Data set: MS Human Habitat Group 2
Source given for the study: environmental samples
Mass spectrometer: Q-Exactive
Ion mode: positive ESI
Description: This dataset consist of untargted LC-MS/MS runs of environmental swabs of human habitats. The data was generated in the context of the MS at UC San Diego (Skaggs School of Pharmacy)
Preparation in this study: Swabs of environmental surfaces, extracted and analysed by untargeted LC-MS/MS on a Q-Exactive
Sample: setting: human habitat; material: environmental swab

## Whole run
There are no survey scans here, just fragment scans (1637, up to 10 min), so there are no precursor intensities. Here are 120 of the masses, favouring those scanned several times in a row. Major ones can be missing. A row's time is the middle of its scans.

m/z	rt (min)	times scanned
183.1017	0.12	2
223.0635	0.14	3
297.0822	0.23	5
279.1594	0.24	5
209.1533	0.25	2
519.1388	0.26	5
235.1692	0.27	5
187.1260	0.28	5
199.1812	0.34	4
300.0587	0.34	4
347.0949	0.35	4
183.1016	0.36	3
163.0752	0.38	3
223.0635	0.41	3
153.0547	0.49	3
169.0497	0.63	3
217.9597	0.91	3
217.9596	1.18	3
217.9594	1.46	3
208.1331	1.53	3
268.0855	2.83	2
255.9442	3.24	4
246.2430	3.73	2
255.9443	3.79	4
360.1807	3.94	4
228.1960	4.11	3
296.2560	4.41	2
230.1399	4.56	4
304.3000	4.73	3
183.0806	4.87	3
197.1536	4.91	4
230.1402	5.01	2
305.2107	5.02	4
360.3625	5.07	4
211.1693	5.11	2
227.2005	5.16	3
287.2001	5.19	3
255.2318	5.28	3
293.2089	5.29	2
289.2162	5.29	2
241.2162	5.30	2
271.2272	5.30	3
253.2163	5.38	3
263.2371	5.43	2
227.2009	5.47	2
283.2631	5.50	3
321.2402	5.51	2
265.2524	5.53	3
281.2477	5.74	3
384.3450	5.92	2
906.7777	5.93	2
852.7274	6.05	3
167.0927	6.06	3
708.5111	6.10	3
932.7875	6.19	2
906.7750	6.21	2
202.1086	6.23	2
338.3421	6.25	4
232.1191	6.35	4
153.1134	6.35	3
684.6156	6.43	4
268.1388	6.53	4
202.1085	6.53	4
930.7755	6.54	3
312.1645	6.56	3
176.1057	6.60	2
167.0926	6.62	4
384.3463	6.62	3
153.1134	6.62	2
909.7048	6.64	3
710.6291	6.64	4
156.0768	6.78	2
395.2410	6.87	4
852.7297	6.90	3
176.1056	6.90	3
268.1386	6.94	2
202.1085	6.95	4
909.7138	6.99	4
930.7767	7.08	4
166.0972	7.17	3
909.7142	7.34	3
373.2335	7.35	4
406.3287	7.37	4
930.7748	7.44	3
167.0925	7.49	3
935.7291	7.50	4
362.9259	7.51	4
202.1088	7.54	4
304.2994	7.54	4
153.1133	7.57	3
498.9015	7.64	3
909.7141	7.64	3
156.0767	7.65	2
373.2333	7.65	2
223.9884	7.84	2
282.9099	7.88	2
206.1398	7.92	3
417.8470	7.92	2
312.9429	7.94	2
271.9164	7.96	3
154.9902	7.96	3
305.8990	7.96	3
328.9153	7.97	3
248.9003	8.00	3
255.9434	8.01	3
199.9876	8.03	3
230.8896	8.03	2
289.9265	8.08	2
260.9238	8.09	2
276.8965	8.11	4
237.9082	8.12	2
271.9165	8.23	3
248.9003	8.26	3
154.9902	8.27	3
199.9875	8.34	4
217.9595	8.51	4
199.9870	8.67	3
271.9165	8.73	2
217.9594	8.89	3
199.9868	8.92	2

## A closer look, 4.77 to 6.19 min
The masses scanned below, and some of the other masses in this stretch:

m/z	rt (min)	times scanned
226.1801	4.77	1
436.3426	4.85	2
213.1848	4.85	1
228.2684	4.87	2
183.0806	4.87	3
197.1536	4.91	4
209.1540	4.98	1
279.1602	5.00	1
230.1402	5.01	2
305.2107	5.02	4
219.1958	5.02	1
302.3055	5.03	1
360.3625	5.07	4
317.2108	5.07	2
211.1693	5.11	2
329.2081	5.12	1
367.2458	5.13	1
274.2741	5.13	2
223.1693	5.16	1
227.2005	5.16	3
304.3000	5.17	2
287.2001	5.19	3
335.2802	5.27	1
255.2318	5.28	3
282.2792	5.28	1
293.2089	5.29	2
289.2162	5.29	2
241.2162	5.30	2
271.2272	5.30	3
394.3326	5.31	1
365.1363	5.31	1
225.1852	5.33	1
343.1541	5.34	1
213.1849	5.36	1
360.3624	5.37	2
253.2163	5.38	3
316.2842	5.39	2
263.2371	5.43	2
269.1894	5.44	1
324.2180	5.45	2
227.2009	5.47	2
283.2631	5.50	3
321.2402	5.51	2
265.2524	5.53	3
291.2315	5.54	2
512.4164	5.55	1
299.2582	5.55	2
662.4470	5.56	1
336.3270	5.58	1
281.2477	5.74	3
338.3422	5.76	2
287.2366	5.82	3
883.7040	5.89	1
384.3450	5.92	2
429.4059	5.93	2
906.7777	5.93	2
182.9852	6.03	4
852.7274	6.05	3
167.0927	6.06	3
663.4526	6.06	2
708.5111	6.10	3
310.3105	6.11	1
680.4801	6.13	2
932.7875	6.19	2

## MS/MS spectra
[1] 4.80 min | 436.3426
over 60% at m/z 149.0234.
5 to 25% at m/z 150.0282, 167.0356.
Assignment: Ion formula C26H46NO4+; adduct and structure open. This scan alone may not settle the call.
Annotated peaks:
- m/z 149.0234 C8H5O3+
Chance of each structure for C26H42O4 [M+NH4]+:
- Dinonyl phthalate, CCCCCCCCCOC(=O)c1ccccc1C(=O)OCCCCCCCCC 24%
- 2-octadecoxycarbonylbenzoic acid, CCCCCCCCCCCCCCCCCCOC(=O)c1ccccc1C(=O)O 6%
- Octyl decyl phthalate, CCCCCCCCCCOC(=O)c1ccccc1C(=O)OCCCCCCCC 5%
- bis(2-ethylheptyl) benzene-1,2-dicarboxylate, CCCCCC(CC)COC(=O)c1ccccc1C(=O)OCC(CC)CCCCC 4%
- 2-octadecan-5-yloxycarbonylbenzoic acid, CCCCCCCCCCCCCC(CCCC)OC(=O)c1ccccc1C(=O)O 3%
- something else 58%

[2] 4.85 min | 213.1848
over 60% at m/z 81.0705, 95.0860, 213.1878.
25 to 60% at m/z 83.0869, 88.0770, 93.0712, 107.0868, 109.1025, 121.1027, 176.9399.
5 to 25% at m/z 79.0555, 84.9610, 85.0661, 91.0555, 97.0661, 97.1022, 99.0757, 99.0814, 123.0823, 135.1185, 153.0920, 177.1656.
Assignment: By mass alone: 95.0860 C7H11+, 81.0705 C6H9+.

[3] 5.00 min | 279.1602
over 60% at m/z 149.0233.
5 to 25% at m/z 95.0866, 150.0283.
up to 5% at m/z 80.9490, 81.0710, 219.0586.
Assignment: C16H23O4+; most likely C16H22O4 as [M+H]+. No structure assigned.
Annotated peaks:
- m/z 149.0233 C8H5O3+
- m/z 95.0866 C7H11+
- m/z 81.0710 C6H9+

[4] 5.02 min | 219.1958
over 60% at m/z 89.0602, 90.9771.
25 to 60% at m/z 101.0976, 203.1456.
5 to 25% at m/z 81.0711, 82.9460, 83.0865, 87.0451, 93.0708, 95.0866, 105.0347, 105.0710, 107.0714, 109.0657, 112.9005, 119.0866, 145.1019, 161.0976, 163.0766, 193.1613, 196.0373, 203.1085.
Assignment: Tentative composition C12H27O3+. This spectrum alone may not be enough to confirm it.

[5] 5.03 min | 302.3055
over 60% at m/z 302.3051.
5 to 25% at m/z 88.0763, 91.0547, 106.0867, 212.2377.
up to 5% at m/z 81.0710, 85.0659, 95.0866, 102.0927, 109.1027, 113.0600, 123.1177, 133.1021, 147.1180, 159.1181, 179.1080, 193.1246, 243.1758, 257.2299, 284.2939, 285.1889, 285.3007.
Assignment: Ion formula C18H40NO2+; adduct and structure open.

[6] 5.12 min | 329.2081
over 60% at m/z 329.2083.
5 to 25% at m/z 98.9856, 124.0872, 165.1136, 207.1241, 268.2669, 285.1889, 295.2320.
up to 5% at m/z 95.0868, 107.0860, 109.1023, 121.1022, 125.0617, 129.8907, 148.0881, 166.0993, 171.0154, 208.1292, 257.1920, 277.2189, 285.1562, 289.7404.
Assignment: By mass alone: 124.0872 C6H10N3+, 107.0860 C8H11+.

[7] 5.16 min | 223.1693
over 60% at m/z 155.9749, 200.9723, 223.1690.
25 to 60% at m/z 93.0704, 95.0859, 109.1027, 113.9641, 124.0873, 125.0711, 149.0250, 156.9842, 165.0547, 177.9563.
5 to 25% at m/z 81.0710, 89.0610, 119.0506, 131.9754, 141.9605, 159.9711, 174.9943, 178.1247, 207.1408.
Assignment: Tentative composition C14H23O2+. May be an in-source fragment. Much of the strong signal is not assigned to this ion.

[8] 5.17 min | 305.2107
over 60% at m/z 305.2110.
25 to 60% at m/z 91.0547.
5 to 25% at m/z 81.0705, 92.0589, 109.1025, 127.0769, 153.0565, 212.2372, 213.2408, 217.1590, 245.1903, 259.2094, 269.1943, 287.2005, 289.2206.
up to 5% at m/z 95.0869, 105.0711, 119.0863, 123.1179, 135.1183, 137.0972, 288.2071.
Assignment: Ion formula C19H29O3+; adduct and structure open. This scan alone may not settle the call.

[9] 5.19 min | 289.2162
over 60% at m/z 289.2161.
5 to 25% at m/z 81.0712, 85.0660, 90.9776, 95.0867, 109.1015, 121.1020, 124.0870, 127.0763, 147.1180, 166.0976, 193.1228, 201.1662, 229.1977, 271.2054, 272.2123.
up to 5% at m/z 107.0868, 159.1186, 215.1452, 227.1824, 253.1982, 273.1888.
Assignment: Tentative composition C19H29O2+.

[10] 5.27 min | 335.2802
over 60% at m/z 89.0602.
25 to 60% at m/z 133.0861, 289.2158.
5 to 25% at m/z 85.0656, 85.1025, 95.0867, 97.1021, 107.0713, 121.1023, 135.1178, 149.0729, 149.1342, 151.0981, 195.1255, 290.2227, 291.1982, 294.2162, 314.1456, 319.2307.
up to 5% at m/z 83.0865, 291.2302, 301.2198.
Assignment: C18H39O5+; most likely C18H38O5 as [M+H]+. No structure assigned.
Annotated peaks:
- m/z 135.1178 C10H15+
- m/z 121.1023 C9H13+
- m/z 107.0713 C4H11O3+
- m/z 97.1021 C7H13+
- m/z 95.0867 C7H11+
- m/z 85.0656 C5H9O+
- m/z 83.0865 C6H11+
Chance of each structure for C18H38O5 [M+H]+:
- 2-[2-[2-(2-decoxyethoxy)ethoxy]ethoxy]ethanol, CCCCCCCCCCOCCOCCOCCOCCO 29%
- something else 71%

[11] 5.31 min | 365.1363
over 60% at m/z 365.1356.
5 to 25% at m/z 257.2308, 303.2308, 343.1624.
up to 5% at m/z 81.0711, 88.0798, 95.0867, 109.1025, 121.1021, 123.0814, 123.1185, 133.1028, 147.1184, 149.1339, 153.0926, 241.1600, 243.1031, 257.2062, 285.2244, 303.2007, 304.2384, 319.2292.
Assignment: Ion formula C20H22NaO5+; adduct and structure open. Another ion of the same compound would help confirm this.

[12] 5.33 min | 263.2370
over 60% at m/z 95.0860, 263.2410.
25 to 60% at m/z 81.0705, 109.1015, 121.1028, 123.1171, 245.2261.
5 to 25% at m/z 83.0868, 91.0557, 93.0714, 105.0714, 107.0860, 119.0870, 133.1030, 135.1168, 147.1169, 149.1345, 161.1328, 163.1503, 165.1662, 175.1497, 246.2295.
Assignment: By mass alone: 161.1328 C12H17+, 147.1169 C11H15+, 135.1168 C10H15+, 123.1171 C9H15+, 109.1015 C8H13+, 107.0860 C8H11+, 95.0860 C7H11+, 81.0705 C6H9+.

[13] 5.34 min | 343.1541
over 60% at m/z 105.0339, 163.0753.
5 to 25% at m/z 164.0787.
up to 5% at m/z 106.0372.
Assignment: [M+H]+ of C20H22O5; best candidate, uncertain: Di(propylene glycol) dibenzoate, CC(COCC(C)OC(=O)c1ccccc1)OC(=O)c1ccccc1.
Annotated peaks:
- m/z 163.0753 C10H11O2+
- m/z 105.0339 C7H5O+
Chance of each structure for C20H22O5 [M+H]+:
- Di(propylene glycol) dibenzoate, CC(COCC(C)OC(=O)c1ccccc1)OC(=O)c1ccccc1 61%
- 2-(2-benzoyloxypropoxy)propyl benzoate, CC(COC(=O)c1ccccc1)OCC(C)OC(=O)c1ccccc1 11%
- 3-(3-benzoyloxypropoxy)propyl benzoate, O=C(OCCCOCCCOC(=O)c1ccccc1)c1ccccc1 10%
- 2-(1-benzoyloxypropan-2-yloxy)propyl benzoate, CC(COC(=O)c1ccccc1)OC(C)COC(=O)c1ccccc1 9%
- something else 9%

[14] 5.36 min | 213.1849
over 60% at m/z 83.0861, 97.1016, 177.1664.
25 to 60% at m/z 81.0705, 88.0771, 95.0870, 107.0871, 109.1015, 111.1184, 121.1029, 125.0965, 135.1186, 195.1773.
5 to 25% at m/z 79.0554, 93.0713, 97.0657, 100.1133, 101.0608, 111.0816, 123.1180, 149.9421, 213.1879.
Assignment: By mass alone: 125.0965 C8H13O+, 109.1015 C8H13+, 97.1016 C7H13+, 83.0861 C6H11+, 81.0705 C6H9+.

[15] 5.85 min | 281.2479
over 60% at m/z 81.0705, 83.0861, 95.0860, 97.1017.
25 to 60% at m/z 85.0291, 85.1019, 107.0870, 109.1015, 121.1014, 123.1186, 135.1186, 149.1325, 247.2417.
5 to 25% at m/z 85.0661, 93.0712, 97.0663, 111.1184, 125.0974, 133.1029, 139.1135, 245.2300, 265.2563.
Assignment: Tentative formulas, best first: C18H33O2+ 0.94. Assuming C18H33O2+: assigned product ions: 149.1325 C11H17+, 125.0974 C8H13O+, 121.1014 C9H13+, 109.1015 C8H13+, 97.1017 C7H13+, 95.0860 C7H11+, 85.1019 C6H13+, 85.0661 C5H9O+, 85.0291 C4H5O2+, 83.0861 C6H11+, 81.0705 C6H9+.

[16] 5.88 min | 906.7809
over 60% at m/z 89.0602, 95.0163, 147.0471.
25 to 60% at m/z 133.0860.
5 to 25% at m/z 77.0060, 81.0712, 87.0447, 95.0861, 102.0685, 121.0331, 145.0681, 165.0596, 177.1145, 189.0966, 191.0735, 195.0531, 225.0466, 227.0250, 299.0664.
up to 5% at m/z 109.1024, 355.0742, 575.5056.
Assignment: By mass alone: 133.0860 C6H13O3+, 95.0861 C7H11+, 89.0602 C4H9O2+, 87.0447 C4H7O2+. Often a marker: 133.0860 (polyethylene glycol unit), 89.0602 (polyethylene glycol unit); isomers are possible.

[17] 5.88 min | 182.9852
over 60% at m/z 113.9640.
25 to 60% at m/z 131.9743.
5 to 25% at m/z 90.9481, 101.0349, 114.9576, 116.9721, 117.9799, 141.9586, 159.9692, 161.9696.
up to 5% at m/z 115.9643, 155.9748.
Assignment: Reads as inorganic or metal-containing ion.

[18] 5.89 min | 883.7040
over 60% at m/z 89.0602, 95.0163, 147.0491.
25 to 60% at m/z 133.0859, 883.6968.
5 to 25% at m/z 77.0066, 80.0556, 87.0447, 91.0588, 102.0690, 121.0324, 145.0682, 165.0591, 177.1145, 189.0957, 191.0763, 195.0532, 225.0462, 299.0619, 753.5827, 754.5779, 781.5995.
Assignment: By mass alone: 89.0602 C4H9O2+, 87.0447 C4H7O2+. Often a marker: 89.0602 (polyethylene glycol unit); isomers are possible.

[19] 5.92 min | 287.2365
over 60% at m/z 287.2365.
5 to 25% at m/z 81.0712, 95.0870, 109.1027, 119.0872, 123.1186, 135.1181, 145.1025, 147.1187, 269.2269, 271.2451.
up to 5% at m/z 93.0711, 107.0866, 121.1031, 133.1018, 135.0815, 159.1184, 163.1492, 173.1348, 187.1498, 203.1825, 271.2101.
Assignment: Ion formula C20H31O+; adduct and structure open.

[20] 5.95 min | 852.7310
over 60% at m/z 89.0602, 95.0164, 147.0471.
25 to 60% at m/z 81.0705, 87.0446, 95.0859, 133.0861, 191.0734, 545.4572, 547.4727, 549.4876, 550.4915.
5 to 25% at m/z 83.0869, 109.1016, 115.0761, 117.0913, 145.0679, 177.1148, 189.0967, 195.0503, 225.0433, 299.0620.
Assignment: Tentative composition C51H98NO8+. This scan alone may not settle the call.

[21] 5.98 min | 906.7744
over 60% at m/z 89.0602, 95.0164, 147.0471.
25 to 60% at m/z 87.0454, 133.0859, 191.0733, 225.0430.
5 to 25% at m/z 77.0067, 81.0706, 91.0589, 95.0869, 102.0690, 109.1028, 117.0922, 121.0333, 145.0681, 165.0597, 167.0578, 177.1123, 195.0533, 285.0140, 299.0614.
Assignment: By mass alone: 89.0602 C4H9O2+, 81.0706 C6H9+. Often a marker: 89.0602 (polyethylene glycol unit); isomers are possible.

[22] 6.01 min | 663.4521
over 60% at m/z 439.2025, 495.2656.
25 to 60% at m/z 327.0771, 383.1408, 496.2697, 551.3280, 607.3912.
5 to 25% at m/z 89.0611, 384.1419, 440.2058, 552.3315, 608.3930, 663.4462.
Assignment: Ion formula C42H64O4P+; adduct and structure open.

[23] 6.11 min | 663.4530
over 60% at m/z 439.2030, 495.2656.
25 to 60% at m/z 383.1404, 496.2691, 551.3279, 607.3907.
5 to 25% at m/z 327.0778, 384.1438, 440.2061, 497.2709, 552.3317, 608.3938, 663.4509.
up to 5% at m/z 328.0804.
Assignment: Ion formula C42H64O4P+; adduct and structure open.

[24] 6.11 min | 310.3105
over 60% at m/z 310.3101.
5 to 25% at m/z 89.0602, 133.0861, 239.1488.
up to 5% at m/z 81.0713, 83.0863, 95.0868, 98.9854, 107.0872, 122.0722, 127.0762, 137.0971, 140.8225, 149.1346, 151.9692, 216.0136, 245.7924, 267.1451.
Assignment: Tentative composition C20H40NO+. This spectrum alone may not be enough to confirm it.

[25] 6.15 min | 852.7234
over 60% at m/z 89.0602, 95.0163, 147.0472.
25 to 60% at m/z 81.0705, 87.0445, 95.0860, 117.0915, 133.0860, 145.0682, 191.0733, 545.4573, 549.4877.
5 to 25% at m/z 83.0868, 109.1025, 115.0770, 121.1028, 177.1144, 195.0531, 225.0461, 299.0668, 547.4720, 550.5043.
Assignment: By mass alone: 133.0860 C6H13O3+, 117.0915 C6H13O2+, 95.0860 C7H11+, 89.0602 C4H9O2+, 87.0445 C4H7O2+, 81.0705 C6H9+. Often a marker: 133.0860 (polyethylene glycol unit), 89.0602 (polyethylene glycol unit); isomers are possible.

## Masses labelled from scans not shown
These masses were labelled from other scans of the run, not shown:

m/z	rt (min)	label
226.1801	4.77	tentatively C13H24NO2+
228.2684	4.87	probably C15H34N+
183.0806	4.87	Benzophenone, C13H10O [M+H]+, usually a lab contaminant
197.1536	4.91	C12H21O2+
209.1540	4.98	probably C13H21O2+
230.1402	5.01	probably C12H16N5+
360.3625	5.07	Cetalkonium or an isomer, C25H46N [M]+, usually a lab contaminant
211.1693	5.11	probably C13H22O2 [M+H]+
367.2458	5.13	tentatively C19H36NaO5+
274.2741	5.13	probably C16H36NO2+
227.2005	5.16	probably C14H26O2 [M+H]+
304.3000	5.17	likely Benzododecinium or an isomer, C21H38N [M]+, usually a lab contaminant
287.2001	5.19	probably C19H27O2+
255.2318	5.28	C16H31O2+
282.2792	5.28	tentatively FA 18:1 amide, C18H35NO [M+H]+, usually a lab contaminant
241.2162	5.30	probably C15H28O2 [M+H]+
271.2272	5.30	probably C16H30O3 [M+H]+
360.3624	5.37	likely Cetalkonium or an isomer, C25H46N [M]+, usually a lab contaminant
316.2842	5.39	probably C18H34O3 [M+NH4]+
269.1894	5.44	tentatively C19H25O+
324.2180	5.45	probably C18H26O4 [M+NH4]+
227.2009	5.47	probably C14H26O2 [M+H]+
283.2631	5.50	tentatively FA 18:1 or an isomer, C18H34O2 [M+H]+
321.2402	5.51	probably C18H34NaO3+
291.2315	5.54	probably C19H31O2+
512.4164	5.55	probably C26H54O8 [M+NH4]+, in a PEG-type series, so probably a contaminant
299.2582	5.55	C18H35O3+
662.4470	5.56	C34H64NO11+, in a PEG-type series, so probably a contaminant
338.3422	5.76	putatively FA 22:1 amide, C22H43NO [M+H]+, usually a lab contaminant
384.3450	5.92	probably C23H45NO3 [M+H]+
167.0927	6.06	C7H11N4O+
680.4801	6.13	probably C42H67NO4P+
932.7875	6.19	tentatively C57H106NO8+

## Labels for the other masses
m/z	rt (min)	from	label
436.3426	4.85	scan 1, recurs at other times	probably C26H46NO4+ (perhaps background, or a peak's tail)
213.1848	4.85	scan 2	no label
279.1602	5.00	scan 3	probably C16H22O4 [M+H]+
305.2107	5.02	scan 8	probably C19H29O3+
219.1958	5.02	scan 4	tentatively C12H27O3+
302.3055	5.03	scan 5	probably C18H40NO2+
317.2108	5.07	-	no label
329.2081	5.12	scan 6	no label
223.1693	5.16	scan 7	tentatively C14H23O2+ (the spectrum may be mixed)
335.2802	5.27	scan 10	probably C18H38O5 [M+H]+
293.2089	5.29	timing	probably [M+Na]+ of the molecule that gives 271.2272 (C16H30O3)
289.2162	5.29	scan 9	tentatively C19H29O2+
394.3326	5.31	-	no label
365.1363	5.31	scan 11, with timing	probably [M+Na]+ of the molecule that gives 343.1541 (tentatively Di(propylene glycol) dibenzoate), usually a lab contaminant
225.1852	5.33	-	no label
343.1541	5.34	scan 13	tentatively Di(propylene glycol) dibenzoate, C20H22O5 [M+H]+, usually a lab contaminant
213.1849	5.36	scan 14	no label
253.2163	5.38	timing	probably [M+H-H2O]+ of the molecule that gives 271.2272 (C16H30O3)
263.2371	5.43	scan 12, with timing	probably [M+H-2H2O]+ of the molecule that gives 316.2842 (C18H34O3)
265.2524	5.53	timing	probably [M+H-H2O]+ of the molecule that gives 283.2631 (tentatively FA 18:1 or an isomer)
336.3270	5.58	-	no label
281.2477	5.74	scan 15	no label
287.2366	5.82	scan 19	probably C20H31O+
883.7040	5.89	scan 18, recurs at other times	no label (perhaps background, or a peak's tail)
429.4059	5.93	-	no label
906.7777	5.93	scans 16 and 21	no label
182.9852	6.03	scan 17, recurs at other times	probably an inorganic or metal-containing ion (perhaps background, or a peak's tail)
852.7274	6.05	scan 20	tentatively C51H98NO8+
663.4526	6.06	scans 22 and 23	probably C42H64O4P+
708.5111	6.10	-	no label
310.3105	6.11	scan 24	tentatively C20H40NO+

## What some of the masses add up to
- At 5.30 min, 3 masses probably come from one molecule, C16H30O3: 271.2272 [M+H]+, 293.2089 [M+Na]+ and 253.2163 [M+H-H2O]+.
- At 5.34 min, 2 masses probably come from one molecule, tentatively Di(propylene glycol) dibenzoate (C20H22O5), usually a lab contaminant: 343.1541 [M+H]+ and 365.1363 [M+Na]+.
- At 5.39 min, 2 masses probably come from one molecule, C18H34O3: 316.2842 [M+NH4]+ and 263.2371 [M+H-2H2O]+.
- At 5.50 min, 2 masses probably come from one molecule, tentatively FA 18:1 or an isomer (C18H34O2): 283.2631 [M+H]+ and 265.2524 [M+H-H2O]+.